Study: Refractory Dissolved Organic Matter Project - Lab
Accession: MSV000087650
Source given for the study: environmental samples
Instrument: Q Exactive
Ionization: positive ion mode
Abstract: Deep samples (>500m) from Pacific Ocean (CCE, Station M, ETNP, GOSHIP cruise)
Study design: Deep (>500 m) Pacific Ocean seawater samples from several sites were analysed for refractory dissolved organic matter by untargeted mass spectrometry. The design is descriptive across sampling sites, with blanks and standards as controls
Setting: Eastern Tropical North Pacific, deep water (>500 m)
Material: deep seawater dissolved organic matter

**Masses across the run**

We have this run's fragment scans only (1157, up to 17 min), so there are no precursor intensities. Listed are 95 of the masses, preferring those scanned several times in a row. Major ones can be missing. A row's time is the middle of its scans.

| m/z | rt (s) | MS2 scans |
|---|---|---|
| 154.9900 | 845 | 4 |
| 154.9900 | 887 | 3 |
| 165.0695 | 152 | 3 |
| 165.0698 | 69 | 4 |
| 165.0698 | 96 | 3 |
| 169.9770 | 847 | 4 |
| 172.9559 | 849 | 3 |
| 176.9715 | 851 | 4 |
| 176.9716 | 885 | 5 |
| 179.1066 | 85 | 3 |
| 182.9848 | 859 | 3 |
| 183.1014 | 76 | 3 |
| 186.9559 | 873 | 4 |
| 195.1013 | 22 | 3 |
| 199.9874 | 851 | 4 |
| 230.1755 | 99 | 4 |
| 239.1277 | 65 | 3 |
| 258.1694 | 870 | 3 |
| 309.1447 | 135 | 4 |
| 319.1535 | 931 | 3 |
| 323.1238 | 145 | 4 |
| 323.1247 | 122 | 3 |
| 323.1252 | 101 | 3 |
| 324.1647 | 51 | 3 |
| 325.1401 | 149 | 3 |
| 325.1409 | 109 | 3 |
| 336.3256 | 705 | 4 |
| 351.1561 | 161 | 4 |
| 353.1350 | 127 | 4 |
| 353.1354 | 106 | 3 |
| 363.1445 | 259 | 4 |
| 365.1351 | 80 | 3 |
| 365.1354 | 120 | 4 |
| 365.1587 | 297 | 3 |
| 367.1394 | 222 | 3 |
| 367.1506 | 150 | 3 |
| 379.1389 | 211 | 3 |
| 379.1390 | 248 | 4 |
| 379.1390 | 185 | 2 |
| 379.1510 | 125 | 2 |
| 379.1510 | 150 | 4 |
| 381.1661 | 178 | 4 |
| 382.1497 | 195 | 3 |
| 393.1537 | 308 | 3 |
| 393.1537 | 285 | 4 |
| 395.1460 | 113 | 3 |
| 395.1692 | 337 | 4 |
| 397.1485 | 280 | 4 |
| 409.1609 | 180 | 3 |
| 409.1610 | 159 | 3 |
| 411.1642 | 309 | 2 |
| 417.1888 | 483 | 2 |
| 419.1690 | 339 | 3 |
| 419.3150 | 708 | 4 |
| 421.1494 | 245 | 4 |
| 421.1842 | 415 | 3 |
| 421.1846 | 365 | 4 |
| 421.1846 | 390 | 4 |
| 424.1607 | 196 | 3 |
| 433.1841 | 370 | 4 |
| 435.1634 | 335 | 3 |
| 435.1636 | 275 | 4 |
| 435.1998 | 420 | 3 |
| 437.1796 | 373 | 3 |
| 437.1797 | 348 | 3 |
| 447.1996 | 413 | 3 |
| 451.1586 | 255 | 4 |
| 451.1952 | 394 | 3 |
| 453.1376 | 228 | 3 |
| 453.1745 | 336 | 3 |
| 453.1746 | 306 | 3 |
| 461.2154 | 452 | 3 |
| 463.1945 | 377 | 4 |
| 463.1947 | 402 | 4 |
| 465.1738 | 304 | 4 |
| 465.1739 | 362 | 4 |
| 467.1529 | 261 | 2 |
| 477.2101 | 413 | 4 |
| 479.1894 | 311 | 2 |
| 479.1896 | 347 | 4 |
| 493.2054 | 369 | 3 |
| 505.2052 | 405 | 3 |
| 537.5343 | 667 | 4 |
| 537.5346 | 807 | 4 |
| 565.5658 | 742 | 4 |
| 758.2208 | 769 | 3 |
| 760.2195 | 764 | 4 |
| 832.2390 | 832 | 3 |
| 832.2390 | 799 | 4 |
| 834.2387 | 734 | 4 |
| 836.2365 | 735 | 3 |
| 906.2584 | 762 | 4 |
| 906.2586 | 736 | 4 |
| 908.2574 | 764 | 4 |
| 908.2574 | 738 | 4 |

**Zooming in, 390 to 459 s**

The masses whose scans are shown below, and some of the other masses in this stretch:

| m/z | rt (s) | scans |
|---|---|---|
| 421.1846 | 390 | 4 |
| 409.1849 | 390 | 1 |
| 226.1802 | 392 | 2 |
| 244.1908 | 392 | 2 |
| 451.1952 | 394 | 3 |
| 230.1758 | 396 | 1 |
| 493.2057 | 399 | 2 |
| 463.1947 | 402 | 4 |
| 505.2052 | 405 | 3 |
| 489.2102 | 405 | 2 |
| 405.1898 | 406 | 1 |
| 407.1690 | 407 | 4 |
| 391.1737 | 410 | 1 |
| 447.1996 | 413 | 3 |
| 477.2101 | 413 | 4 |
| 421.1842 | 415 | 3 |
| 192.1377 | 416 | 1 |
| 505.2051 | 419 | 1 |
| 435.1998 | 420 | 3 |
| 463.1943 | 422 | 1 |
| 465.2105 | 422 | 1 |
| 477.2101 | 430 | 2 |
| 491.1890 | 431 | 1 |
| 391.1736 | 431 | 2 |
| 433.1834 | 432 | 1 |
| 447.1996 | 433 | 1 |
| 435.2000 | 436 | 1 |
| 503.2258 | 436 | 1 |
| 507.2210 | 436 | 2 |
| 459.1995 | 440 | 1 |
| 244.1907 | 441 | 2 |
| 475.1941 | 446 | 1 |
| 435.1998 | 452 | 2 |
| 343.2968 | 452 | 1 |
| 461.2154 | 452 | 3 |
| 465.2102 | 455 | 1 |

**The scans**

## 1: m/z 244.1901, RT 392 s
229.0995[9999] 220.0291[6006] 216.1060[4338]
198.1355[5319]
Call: The ion is C13H26NO3+. A better scan would help confirm this.

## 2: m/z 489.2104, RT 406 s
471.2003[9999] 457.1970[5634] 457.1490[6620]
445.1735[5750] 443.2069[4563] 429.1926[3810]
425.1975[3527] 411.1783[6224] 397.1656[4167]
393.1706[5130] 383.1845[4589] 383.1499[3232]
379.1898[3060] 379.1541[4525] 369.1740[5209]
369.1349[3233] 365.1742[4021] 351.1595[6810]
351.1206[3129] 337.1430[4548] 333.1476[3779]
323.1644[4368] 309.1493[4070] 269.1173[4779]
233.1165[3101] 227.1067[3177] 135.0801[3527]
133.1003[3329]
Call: Ion formula probably C26H33O9+. A better scan would help confirm this.

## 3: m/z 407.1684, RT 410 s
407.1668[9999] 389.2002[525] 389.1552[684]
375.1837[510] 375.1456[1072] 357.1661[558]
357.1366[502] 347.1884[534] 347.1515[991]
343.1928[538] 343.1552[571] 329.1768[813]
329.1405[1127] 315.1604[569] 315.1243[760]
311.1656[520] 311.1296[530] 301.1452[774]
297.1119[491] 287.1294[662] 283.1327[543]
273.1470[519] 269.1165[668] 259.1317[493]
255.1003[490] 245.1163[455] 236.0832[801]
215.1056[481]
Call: The ion is C21H27O8+. A better scan would help confirm this.

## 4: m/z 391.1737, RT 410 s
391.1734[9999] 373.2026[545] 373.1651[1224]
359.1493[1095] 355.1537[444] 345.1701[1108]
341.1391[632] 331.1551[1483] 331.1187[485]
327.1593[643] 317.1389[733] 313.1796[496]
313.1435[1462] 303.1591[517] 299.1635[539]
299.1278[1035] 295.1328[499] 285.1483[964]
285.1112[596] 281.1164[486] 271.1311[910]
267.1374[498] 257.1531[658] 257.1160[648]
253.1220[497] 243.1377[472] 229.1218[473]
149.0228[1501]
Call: Ion C21H27O7+, likely [M+H]+ of C21H26O7; structure open.

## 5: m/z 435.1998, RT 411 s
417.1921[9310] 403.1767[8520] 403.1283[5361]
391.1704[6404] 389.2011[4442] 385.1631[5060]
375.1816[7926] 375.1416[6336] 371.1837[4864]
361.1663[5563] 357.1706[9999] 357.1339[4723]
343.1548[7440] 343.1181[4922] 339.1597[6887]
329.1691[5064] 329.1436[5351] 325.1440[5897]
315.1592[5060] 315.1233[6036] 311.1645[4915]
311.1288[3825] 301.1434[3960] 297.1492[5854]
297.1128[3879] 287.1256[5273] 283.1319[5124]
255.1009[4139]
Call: The ion is C23H31O8+. A better scan would help confirm this.

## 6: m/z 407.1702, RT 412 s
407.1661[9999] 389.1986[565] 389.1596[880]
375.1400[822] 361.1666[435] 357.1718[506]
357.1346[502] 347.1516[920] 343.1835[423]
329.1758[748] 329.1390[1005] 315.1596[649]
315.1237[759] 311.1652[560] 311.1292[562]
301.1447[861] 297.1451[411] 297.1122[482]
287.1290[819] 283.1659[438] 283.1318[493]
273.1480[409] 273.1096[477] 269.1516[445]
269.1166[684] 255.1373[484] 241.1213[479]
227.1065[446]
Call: The ion is C21H27O8+. A better scan would help confirm this.

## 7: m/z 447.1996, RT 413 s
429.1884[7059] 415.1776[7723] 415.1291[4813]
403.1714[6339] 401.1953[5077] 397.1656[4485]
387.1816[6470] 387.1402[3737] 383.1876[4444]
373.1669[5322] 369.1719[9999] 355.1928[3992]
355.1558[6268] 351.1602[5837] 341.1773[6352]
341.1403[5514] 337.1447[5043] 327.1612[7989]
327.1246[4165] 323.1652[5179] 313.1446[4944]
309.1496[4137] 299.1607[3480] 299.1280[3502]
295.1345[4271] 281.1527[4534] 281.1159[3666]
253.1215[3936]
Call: The ion is C24H31O8+. A better scan would help confirm this.

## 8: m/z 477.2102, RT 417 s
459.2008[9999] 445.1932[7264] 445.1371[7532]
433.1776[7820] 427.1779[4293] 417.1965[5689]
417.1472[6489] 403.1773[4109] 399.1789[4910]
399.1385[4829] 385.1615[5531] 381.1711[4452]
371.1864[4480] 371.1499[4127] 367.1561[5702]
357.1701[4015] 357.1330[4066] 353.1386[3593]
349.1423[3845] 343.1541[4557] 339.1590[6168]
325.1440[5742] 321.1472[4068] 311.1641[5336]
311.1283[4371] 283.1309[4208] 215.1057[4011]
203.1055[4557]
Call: Ion formula probably C25H33O9+.

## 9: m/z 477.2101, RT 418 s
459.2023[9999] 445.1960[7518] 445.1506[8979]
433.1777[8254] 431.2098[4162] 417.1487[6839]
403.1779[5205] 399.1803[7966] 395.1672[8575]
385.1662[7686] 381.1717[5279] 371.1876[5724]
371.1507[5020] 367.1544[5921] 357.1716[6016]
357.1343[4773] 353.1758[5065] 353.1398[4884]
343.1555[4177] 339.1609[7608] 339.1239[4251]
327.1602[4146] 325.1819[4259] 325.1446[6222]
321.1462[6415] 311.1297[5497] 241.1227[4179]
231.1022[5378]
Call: The ion is C25H33O9+. A better scan would help confirm this.

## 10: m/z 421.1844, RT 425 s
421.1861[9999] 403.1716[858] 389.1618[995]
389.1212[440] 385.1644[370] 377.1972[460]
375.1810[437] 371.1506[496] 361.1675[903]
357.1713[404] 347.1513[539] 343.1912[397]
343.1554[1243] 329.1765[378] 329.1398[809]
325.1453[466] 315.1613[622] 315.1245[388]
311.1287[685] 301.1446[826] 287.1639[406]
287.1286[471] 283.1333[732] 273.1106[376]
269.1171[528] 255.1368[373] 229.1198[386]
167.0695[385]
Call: The ion is C22H29O8+. A better scan would help confirm this.

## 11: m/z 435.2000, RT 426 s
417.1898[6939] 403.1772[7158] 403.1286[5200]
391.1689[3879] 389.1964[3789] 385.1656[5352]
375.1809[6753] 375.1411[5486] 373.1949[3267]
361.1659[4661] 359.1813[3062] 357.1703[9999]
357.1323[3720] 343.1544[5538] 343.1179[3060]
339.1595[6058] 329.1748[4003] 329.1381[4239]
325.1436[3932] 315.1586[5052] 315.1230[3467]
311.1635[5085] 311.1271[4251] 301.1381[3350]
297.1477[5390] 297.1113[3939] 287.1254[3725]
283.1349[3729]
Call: The ion is C23H31O8+. A better scan would help confirm this.

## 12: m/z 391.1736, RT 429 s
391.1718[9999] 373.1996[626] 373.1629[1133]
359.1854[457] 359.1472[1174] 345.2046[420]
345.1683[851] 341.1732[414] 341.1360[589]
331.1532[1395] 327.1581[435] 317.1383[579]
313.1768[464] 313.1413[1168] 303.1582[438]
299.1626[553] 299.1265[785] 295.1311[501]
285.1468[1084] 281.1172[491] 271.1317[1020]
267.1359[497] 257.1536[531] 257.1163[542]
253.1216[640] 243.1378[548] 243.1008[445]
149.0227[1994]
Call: Ion C21H27O7+, likely [M+H]+ of C21H26O7; structure open. Confidence 0.82.
Ranked candidates for C21H26O7 [M+H]+:
COC1=CC(O)C2CC3OC(=O)CC4C(C)=C(OC)C(=O)C(C2(C)C1=O)C34C: 8%
Salvinorin B, COC(=O)C1CC(O)C(=O)C2C1(C)CCC1C(=O)OC(c3ccoc3)CC12C: 6%
none of these: 86%
Assigned peaks:
149.0227 = C8H5O3+
243.1008 = C15H15O3+ (C6H12O4 lost)
243.1378 = C16H19O2+ (C5H8O5 lost)
253.1216 = C17H17O2+ (C4H10O5 lost)
257.1163 = C16H17O3+ (C5H10O4 lost)
267.1359 = C18H19O2+ (C3H8O5 lost)
271.1317 = C17H19O3+ (C4H8O4 lost)
285.1468 = C18H21O3+ (C3H6O4 lost)
295.1311 = C19H19O3+
299.1265 = C18H19O4+ (C3H8O3 lost)
299.1626 = C19H23O3+ (C2H4O4 lost)
303.1582 = C18H23O4+ (C3H4O3 lost)
313.1413 = C19H21O4+ (C2H6O3 lost)
327.1581 = C20H23O4+ (CH2O2 + H2O lost)
331.1532 = C19H23O5+ (C2H4O2 lost)
341.1360 = C20H21O5+
345.1683 = C20H25O5+ (CH2O2 lost)
359.1472 = C20H23O6+ (CH4O lost)
373.1629 = C21H25O6+ (H2O lost)
391.1718 = C21H27O7+ (precursor)

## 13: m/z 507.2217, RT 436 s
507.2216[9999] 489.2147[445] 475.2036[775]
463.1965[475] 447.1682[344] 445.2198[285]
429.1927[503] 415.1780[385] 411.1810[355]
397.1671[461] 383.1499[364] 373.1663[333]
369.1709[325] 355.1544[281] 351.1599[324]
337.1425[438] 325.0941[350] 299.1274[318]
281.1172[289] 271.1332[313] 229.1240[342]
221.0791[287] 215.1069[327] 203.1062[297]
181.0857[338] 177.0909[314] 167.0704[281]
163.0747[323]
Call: Ion formula probably C26H35O10+. A better scan would help confirm this.

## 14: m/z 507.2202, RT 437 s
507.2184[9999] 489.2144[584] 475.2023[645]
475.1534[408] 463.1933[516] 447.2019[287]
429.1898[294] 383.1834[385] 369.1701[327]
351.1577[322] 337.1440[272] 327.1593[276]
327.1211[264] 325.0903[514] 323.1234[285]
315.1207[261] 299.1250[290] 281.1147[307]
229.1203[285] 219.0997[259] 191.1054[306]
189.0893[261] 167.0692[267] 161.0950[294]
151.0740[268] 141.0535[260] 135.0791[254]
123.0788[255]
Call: Ion formula probably C26H35O10+. A better scan would help confirm this. Confidence 0.81.
Assigned peaks:
135.0791 = C9H11O+
141.0535 = C7H9O3+
151.0740 = C9H11O2+
161.0950 = C11H13O+
167.0692 = C9H11O3+
189.0893 = C12H13O2+
191.1054 = C12H15O2+
219.0997 = C13H15O3+
229.1203 = C15H17O2+
281.1147 = C18H17O3+
315.1207 = C18H19O5+ (C8H16O5 lost)
325.0903 = C15H17O8+ (C11H18O2 lost)
327.1211 = C19H19O5+ (C7H16O5 lost)
383.1834 = C23H27O5+ (C3H8O5 lost)
429.1898 = C24H29O7+ (C2H6O3 lost)
463.1933 = C24H31O9+ (C2H4O lost)
507.2184 = C26H35O10+ (precursor)

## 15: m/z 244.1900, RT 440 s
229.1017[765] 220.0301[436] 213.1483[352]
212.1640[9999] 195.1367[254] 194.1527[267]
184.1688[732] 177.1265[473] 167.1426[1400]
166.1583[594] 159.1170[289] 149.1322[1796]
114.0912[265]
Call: Ion C13H26NO3+, likely [M+H]+ of C13H25NO3; structure open. Confidence 0.87.
Assigned peaks:
149.1322 = C11H17+
166.1583 = C11H20N+ (C2H6O3 lost)
167.1426 = C11H19O+ (C2H7NO2 lost)
177.1265 = C12H17O+
184.1688 = C11H22NO+ (C2H4O2 lost)
212.1640 = C12H22NO2+ (CH4O lost)

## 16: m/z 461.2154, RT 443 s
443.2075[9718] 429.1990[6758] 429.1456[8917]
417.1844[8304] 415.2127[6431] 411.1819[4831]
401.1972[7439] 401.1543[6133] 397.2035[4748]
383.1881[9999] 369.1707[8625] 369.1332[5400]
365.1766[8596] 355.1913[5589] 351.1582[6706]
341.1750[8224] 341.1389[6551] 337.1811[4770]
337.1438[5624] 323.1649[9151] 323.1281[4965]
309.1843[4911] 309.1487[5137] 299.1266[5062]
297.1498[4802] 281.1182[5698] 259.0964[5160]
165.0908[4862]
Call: The ion is C25H33O8+. A better scan would help confirm this.

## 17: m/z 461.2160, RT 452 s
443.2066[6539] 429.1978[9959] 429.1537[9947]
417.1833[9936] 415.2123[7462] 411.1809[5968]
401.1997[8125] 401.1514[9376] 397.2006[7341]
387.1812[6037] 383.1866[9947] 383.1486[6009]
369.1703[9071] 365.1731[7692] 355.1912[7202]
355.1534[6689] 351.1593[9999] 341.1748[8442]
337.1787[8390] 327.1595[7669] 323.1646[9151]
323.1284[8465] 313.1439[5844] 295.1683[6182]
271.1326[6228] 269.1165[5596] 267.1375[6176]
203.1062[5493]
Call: The ion is C25H33O8+. A better scan would help confirm this.

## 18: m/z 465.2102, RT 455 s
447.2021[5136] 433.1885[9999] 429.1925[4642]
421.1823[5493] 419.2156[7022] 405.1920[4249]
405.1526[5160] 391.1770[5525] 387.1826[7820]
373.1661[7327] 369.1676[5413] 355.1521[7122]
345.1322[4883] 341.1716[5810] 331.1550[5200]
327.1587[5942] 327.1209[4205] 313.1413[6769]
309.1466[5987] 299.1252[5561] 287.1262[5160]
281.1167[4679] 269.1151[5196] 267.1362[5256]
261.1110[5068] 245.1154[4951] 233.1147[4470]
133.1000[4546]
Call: Ion formula probably C24H33O9+. Confidence 0.59.
Assigned peaks:
133.1000 = C10H13+
245.1154 = C15H17O3+
261.1110 = C15H17O4+
267.1362 = C18H19O2+ (C6H14O7 lost)
269.1151 = C17H17O3+ (C7H16O6 lost)
287.1262 = C17H19O4+ (C7H14O5 lost)
299.1252 = C18H19O4+ (C6H14O5 lost)
313.1413 = C19H21O4+ (C5H12O5 lost)
327.1587 = C20H23O4+ (C4H10O5 lost)
345.1322 = C19H21O6+ (C5H12O3 lost)
355.1521 = C21H23O5+
369.1676 = C22H25O5+
405.1526 = C21H25O8+ (C3H8O lost)
421.1823 = C22H29O8+ (C2H4O lost)

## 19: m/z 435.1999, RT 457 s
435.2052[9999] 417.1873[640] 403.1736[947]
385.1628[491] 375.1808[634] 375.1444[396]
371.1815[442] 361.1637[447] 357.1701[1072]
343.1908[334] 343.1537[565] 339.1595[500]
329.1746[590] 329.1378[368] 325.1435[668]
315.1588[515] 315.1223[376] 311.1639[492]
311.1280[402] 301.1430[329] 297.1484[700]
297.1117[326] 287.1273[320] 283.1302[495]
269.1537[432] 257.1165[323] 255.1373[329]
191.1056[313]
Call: Neutral losses: H2O to 417.1873, CH4O to 403.1736, C6H12O6 to 255.1373.

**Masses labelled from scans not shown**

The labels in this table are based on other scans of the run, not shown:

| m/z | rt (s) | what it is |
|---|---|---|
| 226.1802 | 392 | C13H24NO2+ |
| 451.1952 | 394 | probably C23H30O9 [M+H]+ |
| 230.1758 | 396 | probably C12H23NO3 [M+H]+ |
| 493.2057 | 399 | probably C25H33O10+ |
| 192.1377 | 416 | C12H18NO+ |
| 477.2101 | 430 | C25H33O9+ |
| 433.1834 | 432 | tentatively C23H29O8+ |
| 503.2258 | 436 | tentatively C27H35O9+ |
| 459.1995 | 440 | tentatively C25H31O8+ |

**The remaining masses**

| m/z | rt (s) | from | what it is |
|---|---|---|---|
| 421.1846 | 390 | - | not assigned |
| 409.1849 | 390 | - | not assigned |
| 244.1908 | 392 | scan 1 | probably C13H26NO3+ |
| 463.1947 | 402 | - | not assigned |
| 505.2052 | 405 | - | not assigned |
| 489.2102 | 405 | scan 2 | tentatively C26H33O9+ |
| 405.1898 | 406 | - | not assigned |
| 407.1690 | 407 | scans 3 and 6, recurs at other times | probably C21H27O8+ (perhaps background, or a peak's tail) |
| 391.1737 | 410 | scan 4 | probably C21H26O7 [M+H]+ |
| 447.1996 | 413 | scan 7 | probably C24H31O8+ |
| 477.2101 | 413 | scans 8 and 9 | tentatively C25H33O9+ |
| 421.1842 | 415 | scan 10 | probably C22H29O8+ |
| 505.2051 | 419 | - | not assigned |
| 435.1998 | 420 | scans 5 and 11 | probably C23H31O8+ |
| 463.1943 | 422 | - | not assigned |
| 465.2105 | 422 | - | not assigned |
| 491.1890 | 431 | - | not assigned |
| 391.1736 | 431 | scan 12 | probably C21H26O7 [M+H]+ |
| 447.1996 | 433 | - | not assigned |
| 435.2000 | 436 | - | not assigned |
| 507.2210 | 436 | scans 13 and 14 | tentatively C26H35O10+ |
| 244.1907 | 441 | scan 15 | probably C13H25NO3 [M+H]+ |
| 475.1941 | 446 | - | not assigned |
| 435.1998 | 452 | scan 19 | not assigned |
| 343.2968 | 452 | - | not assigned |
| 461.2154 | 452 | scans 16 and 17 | probably C25H33O8+ |
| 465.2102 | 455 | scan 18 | tentatively C24H33O9+ |